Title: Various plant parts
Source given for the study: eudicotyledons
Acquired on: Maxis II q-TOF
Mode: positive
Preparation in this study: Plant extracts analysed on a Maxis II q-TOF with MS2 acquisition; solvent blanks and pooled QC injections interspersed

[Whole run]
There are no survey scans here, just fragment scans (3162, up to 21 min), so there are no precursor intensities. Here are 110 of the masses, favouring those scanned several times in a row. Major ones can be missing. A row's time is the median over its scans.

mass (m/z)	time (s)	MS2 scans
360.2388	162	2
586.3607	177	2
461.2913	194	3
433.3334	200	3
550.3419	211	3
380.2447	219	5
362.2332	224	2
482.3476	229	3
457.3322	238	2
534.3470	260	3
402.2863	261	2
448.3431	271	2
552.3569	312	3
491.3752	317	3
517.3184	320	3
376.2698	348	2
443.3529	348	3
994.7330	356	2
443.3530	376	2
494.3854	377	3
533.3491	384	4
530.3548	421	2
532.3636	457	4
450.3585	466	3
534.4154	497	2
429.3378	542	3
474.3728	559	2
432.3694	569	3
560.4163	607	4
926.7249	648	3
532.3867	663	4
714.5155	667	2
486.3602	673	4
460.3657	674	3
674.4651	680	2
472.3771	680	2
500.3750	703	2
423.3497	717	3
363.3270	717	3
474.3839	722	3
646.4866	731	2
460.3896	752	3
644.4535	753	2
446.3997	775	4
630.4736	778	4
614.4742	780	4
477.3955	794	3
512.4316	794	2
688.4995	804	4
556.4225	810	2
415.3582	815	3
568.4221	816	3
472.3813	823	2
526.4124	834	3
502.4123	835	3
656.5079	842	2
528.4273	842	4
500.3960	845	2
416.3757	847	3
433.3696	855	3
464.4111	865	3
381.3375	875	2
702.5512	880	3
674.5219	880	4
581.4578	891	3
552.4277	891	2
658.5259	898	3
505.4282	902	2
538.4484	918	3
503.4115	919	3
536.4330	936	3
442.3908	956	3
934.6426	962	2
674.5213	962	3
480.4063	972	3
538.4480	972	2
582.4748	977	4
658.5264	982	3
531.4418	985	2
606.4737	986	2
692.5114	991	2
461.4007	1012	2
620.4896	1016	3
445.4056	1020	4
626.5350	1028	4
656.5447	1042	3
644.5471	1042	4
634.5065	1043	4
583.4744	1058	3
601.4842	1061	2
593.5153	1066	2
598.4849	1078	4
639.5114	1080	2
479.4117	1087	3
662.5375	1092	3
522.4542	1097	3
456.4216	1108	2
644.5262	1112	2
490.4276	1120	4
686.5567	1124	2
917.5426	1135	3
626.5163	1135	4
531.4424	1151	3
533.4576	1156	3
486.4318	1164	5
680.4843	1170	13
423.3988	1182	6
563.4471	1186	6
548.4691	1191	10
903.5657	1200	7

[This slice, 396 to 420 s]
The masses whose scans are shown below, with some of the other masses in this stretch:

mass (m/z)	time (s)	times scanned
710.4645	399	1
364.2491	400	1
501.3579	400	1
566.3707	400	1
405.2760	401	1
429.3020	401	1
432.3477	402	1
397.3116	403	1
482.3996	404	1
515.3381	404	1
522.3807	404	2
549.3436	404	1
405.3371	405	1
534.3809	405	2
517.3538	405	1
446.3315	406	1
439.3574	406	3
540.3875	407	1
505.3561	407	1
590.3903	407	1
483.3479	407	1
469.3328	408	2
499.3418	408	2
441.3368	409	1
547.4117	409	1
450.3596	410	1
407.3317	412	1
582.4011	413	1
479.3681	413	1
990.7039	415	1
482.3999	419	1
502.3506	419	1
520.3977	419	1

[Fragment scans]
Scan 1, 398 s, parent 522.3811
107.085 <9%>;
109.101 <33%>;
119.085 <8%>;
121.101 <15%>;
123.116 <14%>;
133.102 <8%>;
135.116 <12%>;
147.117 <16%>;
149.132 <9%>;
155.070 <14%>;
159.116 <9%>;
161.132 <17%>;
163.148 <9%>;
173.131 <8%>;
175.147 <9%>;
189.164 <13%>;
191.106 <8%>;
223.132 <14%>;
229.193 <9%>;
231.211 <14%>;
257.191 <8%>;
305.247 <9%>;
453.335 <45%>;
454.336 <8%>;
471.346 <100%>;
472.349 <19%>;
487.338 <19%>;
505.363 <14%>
C30H52NO6+; most likely C30H48O6 as [M+NH4]+. No structure assigned.

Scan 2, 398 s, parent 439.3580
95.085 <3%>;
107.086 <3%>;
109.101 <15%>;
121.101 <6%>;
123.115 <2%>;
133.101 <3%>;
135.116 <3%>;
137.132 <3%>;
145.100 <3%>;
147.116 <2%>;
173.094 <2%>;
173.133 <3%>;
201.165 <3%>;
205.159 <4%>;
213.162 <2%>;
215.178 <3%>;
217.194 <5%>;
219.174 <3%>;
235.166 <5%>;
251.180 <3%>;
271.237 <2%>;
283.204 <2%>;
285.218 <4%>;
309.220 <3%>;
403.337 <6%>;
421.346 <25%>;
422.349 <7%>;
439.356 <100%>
Composition C30H47O2+; not identified further. Estimated probability 1.00.
Peaks: 439.356 C30H47O2+ (precursor); 421.346 C30H45O+ (H2O lost); 403.337 C30H43+ (2 H2O lost); 251.180 C19H23+; 219.174 C15H23O+; 205.159 C14H21O+; 201.165 C15H21+; 173.133 C13H17+; 109.101 C8H13+; 107.086 C8H11+; 95.085 C7H11+

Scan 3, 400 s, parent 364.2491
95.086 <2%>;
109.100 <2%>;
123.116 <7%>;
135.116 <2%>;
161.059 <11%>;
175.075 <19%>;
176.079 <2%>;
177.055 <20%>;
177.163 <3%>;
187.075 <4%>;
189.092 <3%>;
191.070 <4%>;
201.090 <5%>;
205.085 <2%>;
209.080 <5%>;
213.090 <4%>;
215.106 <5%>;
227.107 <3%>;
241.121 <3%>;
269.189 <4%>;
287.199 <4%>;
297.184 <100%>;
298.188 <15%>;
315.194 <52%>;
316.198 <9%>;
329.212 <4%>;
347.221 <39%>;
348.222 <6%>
Best ion formula, uncertain: C21H34NO4+. A better scan would help confirm this.

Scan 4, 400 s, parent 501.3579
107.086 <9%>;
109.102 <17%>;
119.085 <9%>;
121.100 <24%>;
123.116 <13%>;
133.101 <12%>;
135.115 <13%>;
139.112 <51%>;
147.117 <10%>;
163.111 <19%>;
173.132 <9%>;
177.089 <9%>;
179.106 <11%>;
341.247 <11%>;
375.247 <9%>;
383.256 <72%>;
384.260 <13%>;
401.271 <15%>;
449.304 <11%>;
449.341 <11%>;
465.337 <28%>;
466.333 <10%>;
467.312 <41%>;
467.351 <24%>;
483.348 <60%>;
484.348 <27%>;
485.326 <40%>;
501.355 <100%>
Losses from the precursor: H2O to 483.348, 2 H2O to 465.337. Small ions: 109.102 C8H13+, 107.086 C8H11+. Formula candidates: C29H50NaO5+ 0.20. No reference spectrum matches.

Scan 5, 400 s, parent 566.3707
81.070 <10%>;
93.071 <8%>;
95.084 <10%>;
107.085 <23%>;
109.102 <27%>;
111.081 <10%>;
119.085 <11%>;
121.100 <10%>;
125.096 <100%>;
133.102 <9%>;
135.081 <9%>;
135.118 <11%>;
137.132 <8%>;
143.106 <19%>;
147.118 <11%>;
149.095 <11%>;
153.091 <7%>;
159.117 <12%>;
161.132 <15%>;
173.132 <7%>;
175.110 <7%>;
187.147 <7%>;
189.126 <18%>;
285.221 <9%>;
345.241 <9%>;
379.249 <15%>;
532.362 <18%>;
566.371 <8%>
Best ion formula, uncertain: C31H52NO8+. Estimated probability 0.81.
Peaks: 566.371 C31H52NO8+ (precursor); 379.249 C22H35O5+; 345.241 C22H33O3+; 285.221 C20H29O+; 173.132 C13H17+; 153.091 C9H13O2+; 143.106 C8H15O2+; 135.081 C9H11O+; 125.096 C8H13O+; 111.081 C7H11O+; 109.102 C8H13+; 93.071 C7H9+; 81.070 C6H9+

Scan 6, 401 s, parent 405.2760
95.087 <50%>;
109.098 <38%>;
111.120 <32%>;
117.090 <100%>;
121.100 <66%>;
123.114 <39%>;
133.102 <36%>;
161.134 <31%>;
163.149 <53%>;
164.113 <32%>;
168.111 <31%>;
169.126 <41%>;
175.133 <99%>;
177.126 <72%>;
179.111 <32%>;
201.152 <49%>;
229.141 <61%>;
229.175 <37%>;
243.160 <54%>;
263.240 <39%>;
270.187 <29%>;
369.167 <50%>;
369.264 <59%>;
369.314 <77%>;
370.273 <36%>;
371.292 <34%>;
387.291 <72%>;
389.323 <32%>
Best ion formula, uncertain: C23H37N2O4+.

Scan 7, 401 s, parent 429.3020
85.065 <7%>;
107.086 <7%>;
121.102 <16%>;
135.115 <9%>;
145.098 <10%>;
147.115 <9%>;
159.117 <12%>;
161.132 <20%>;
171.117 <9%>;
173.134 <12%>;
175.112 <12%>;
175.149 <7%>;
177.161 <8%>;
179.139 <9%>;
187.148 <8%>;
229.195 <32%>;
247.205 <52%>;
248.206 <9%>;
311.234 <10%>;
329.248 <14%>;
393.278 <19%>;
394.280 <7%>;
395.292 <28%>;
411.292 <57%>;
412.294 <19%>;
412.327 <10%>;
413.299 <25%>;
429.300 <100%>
Composition C27H41O4+; not identified further. Estimated probability 0.93.
Peaks: 429.300 C27H41O4+ (precursor); 411.292 C27H39O3+ (H2O lost); 329.248 C22H33O2+; 247.205 C17H27O+; 229.195 C17H25+; 187.148 C14H19+; 175.112 C12H15O+; 173.134 C13H17+; 171.117 C13H15+; 107.086 C8H11+; 85.065 C5H9O+

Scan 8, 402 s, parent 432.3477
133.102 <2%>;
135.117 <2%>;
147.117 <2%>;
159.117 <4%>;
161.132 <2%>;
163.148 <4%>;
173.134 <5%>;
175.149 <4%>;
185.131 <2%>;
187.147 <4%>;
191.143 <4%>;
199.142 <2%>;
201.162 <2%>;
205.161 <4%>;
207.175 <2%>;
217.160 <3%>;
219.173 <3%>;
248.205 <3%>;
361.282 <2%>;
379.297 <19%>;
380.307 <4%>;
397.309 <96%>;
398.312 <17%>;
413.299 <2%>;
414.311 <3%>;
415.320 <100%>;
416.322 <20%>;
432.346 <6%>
C27H46NO3+; most likely C27H42O3 as [M+NH4]+. No structure assigned. Estimated probability 0.95.
Peaks: 432.346 C27H46NO3+ (precursor); 415.320 C27H43O3+ (NH3 lost); 397.309 C27H41O2+ (H2O + NH3 lost)

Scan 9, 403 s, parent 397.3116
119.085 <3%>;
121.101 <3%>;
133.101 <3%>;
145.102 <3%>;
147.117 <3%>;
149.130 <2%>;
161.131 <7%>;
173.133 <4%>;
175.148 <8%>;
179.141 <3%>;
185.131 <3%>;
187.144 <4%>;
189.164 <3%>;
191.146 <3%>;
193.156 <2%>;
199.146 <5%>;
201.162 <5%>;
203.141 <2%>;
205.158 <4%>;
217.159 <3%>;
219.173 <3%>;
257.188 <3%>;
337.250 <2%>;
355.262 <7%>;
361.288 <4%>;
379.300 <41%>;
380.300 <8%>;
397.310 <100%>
Best ion formula, uncertain: C27H41O2+. A better scan would help confirm this. Estimated probability 0.79.
Peaks: 397.310 C27H41O2+ (precursor); 379.300 C27H39O+ (H2O lost); 217.159 C15H21O+; 205.158 C14H21O+; 189.164 C14H21+; 173.133 C13H17+; 145.102 C11H13+

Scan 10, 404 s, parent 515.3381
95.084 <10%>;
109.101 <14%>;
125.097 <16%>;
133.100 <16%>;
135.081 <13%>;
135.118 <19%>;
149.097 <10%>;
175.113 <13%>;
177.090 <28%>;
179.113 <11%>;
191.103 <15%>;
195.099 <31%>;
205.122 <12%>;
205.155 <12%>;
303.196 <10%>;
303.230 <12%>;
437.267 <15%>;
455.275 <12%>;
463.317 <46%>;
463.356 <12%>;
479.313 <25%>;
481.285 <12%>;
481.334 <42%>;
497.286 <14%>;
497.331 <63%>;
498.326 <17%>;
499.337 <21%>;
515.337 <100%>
Best ion formula, uncertain: C31H47O6+.

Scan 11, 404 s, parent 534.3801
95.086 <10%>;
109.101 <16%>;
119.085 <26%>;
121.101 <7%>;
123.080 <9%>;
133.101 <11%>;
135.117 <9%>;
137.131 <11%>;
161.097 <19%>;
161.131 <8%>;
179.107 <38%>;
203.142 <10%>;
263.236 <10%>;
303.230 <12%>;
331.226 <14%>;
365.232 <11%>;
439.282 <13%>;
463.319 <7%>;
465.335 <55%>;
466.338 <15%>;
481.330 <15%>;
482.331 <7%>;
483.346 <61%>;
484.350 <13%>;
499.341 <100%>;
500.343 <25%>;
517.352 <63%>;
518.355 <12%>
C31H52NO6+; most likely C31H48O6 as [M+NH4]+. No structure assigned. Estimated probability 0.99.
Peaks: 517.352 C31H49O6+ (NH3 lost); 499.341 C31H47O5+ (H2O + NH3 lost); 481.330 C31H45O4+ (2 H2O + NH3 lost); 365.232 C21H33O5+; 263.236 C18H31O+; 179.107 C11H15O2+; 161.097 C11H13O+; 123.080 C8H11O+; 119.085 C9H11+; 109.101 C8H13+; 95.086 C7H11+

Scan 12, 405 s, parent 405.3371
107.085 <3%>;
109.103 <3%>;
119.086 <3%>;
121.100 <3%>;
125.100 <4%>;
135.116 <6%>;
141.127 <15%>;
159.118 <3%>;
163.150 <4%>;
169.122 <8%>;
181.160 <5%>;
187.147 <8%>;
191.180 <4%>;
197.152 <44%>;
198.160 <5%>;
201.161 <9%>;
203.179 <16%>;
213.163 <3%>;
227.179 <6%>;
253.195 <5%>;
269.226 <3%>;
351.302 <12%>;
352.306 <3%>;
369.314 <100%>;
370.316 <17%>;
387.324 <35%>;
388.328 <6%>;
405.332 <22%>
Best ion formula, uncertain: C26H45O3+.

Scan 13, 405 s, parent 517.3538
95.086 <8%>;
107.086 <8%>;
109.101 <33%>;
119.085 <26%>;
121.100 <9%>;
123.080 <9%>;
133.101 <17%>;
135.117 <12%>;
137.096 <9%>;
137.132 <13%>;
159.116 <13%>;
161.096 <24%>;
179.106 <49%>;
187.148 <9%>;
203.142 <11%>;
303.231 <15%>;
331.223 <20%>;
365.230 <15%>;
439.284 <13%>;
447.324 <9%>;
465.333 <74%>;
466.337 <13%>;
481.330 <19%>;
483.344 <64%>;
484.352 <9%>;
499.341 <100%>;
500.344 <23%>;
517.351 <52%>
Composition C31H49O6+; not identified further. This ion alone may not settle the call.

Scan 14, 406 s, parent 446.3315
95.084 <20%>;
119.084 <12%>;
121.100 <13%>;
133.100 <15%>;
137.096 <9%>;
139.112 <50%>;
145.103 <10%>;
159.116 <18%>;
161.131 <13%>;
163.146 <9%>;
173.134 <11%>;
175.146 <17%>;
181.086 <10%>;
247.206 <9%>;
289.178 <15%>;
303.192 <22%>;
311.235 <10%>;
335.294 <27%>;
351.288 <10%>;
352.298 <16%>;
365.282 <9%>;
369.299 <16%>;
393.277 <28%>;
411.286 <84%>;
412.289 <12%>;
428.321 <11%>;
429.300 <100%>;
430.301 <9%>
Losses from the precursor: H2O to 428.321. Small ions: 173.134 C13H17+. Formula: undetermined. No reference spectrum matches.

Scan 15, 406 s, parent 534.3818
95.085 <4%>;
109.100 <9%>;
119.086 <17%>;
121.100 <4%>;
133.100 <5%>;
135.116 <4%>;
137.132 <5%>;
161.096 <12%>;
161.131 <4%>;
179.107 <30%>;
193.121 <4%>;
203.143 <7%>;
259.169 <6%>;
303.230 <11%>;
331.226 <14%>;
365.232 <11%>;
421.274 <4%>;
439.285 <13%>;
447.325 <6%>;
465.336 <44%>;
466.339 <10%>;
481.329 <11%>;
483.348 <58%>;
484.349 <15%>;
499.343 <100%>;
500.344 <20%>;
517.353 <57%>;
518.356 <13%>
C31H52NO6+; most likely C31H48O6 as [M+NH4]+. No structure assigned. Estimated probability 0.99.
Peaks: 517.353 C31H49O6+ (NH3 lost); 499.343 C31H47O5+ (H2O + NH3 lost); 439.285 C28H39O4+; 421.274 C28H37O3+; 365.232 C21H33O5+; 259.169 C17H23O2+; 203.143 C14H19O+; 179.107 C11H15O2+; 161.096 C11H13O+; 119.086 C9H11+

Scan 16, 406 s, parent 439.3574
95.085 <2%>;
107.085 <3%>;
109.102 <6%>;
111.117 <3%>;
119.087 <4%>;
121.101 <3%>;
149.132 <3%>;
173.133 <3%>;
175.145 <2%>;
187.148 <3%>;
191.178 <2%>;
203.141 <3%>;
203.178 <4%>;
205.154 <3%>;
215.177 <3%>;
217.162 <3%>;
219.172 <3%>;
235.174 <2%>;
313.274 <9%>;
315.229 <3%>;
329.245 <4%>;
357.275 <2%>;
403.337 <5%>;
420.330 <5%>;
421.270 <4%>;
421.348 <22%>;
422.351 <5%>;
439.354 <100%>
Losses from the precursor: H2O to 421.348, 2 H2O to 403.337. Small ions: 173.133 C13H17+, 119.087 C9H11+, 111.117 C8H15+, 109.102 C8H13+, 95.085 C7H11+. Formula: undetermined. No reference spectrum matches.

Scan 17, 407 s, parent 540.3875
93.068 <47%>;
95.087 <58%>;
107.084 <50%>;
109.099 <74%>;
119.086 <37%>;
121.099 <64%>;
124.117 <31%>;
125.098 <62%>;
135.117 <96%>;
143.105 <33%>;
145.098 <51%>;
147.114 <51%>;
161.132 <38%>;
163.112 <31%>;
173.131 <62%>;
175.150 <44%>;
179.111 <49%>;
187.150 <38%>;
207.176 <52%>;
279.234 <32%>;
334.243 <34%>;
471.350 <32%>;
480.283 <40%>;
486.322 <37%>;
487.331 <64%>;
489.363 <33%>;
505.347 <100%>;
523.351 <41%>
Best ion formula, uncertain: C30H54NO7+. A better scan would help confirm this. Much of the strong signal is not assigned to this ion.

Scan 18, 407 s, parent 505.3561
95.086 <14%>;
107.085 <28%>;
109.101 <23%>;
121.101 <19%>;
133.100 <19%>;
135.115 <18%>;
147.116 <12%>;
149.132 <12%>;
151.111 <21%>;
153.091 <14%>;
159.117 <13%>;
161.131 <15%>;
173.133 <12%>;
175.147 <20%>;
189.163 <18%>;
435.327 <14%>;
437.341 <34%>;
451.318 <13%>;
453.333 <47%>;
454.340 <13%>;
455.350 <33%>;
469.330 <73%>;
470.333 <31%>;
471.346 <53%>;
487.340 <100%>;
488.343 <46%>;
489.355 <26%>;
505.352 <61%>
Best ion formula, uncertain: C30H49O6+. This ion alone may not settle the call.

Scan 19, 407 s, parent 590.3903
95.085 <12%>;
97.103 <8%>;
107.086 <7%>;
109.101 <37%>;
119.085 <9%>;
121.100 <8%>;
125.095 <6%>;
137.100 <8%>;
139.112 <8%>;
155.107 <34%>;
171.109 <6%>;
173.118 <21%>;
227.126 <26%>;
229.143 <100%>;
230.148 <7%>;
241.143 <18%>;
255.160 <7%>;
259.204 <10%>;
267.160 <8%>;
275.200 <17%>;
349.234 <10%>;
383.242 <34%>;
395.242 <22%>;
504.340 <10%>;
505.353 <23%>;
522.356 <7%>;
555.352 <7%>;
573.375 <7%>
Small ions: 173.118 C9H17O3+, 109.101 C8H13+, 107.086 C8H11+, 97.103 C7H13+. Formula: undetermined. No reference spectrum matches.

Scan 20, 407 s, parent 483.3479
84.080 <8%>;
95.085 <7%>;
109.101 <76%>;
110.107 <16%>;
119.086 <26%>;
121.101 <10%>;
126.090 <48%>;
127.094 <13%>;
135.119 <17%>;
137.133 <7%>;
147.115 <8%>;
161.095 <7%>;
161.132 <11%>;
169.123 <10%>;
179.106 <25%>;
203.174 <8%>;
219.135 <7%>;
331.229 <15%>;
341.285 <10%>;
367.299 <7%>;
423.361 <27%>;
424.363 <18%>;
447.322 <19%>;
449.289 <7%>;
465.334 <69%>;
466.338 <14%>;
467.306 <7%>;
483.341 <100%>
Small ions: 137.133 C10H17+, 119.086 C9H11+, 109.101 C8H13+, 95.085 C7H11+. Formula: undetermined. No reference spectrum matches.

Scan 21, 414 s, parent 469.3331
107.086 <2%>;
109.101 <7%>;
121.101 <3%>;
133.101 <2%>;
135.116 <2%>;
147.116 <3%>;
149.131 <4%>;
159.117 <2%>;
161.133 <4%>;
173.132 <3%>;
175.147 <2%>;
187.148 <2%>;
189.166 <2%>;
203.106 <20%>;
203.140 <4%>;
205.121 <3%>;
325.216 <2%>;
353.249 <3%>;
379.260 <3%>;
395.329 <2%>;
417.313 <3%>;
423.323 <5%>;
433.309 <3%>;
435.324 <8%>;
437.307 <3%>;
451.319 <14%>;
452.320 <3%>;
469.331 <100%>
Composition C30H45O4+; not identified further. Estimated probability 0.99.
Peaks: 469.331 C30H45O4+ (precursor); 451.319 C30H43O3+ (H2O lost); 437.307 C29H41O3+ (CH4O lost); 433.309 C30H41O2+ (2 H2O lost); 353.249 C24H33O2+; 325.216 C22H29O2+; 203.106 C13H15O2+; 189.166 C14H21+; 187.148 C14H19+; 109.101 C8H13+; 107.086 C8H11+

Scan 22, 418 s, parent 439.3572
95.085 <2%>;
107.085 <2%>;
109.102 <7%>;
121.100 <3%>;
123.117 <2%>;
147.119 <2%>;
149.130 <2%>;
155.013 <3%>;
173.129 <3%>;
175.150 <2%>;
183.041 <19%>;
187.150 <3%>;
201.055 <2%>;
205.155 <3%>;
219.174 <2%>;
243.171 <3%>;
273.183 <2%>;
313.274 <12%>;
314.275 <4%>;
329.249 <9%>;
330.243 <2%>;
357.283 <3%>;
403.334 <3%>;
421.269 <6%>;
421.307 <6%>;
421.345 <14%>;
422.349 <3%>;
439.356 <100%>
Best ion formula, uncertain: C30H47O2+.

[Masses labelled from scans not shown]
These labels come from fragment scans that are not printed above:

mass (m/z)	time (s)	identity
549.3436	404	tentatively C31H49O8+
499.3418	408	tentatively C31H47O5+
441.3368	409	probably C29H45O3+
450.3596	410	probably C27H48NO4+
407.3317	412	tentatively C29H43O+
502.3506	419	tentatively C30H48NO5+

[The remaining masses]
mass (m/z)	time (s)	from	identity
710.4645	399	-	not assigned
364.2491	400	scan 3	tentatively C21H34NO4+
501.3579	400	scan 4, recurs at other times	not assigned (perhaps background, or a peak's tail)
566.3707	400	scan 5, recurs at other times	tentatively C31H52NO8+ (perhaps background, or a peak's tail)
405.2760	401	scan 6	tentatively C23H37N2O4+
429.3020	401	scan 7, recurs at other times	C27H41O4+ (perhaps background, or a peak's tail)
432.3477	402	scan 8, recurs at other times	probably C27H42O3 [M+NH4]+ (perhaps background, or a peak's tail)
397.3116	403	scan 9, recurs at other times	tentatively C27H41O2+ (perhaps background, or a peak's tail)
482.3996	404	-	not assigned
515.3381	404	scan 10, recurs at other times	tentatively C31H47O6+ (perhaps background, or a peak's tail)
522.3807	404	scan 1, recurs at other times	probably C30H48O6 [M+NH4]+ (perhaps background, or a peak's tail)
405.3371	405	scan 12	tentatively C26H45O3+
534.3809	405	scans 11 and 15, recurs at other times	probably C31H48O6 [M+NH4]+ (perhaps background, or a peak's tail)
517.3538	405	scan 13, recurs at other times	probably C31H49O6+ (perhaps background, or a peak's tail)
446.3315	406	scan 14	not assigned
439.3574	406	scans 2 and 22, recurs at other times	C30H47O2+ (perhaps background, or a peak's tail)
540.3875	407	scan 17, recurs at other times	tentatively C30H54NO7+ (the spectrum may be mixed) (perhaps background, or a peak's tail)
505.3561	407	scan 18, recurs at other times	tentatively C30H49O6+ (perhaps background, or a peak's tail)
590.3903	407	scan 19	not assigned
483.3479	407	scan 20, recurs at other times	not assigned (perhaps background, or a peak's tail)
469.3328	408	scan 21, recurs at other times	C30H45O4+ (perhaps background, or a peak's tail)
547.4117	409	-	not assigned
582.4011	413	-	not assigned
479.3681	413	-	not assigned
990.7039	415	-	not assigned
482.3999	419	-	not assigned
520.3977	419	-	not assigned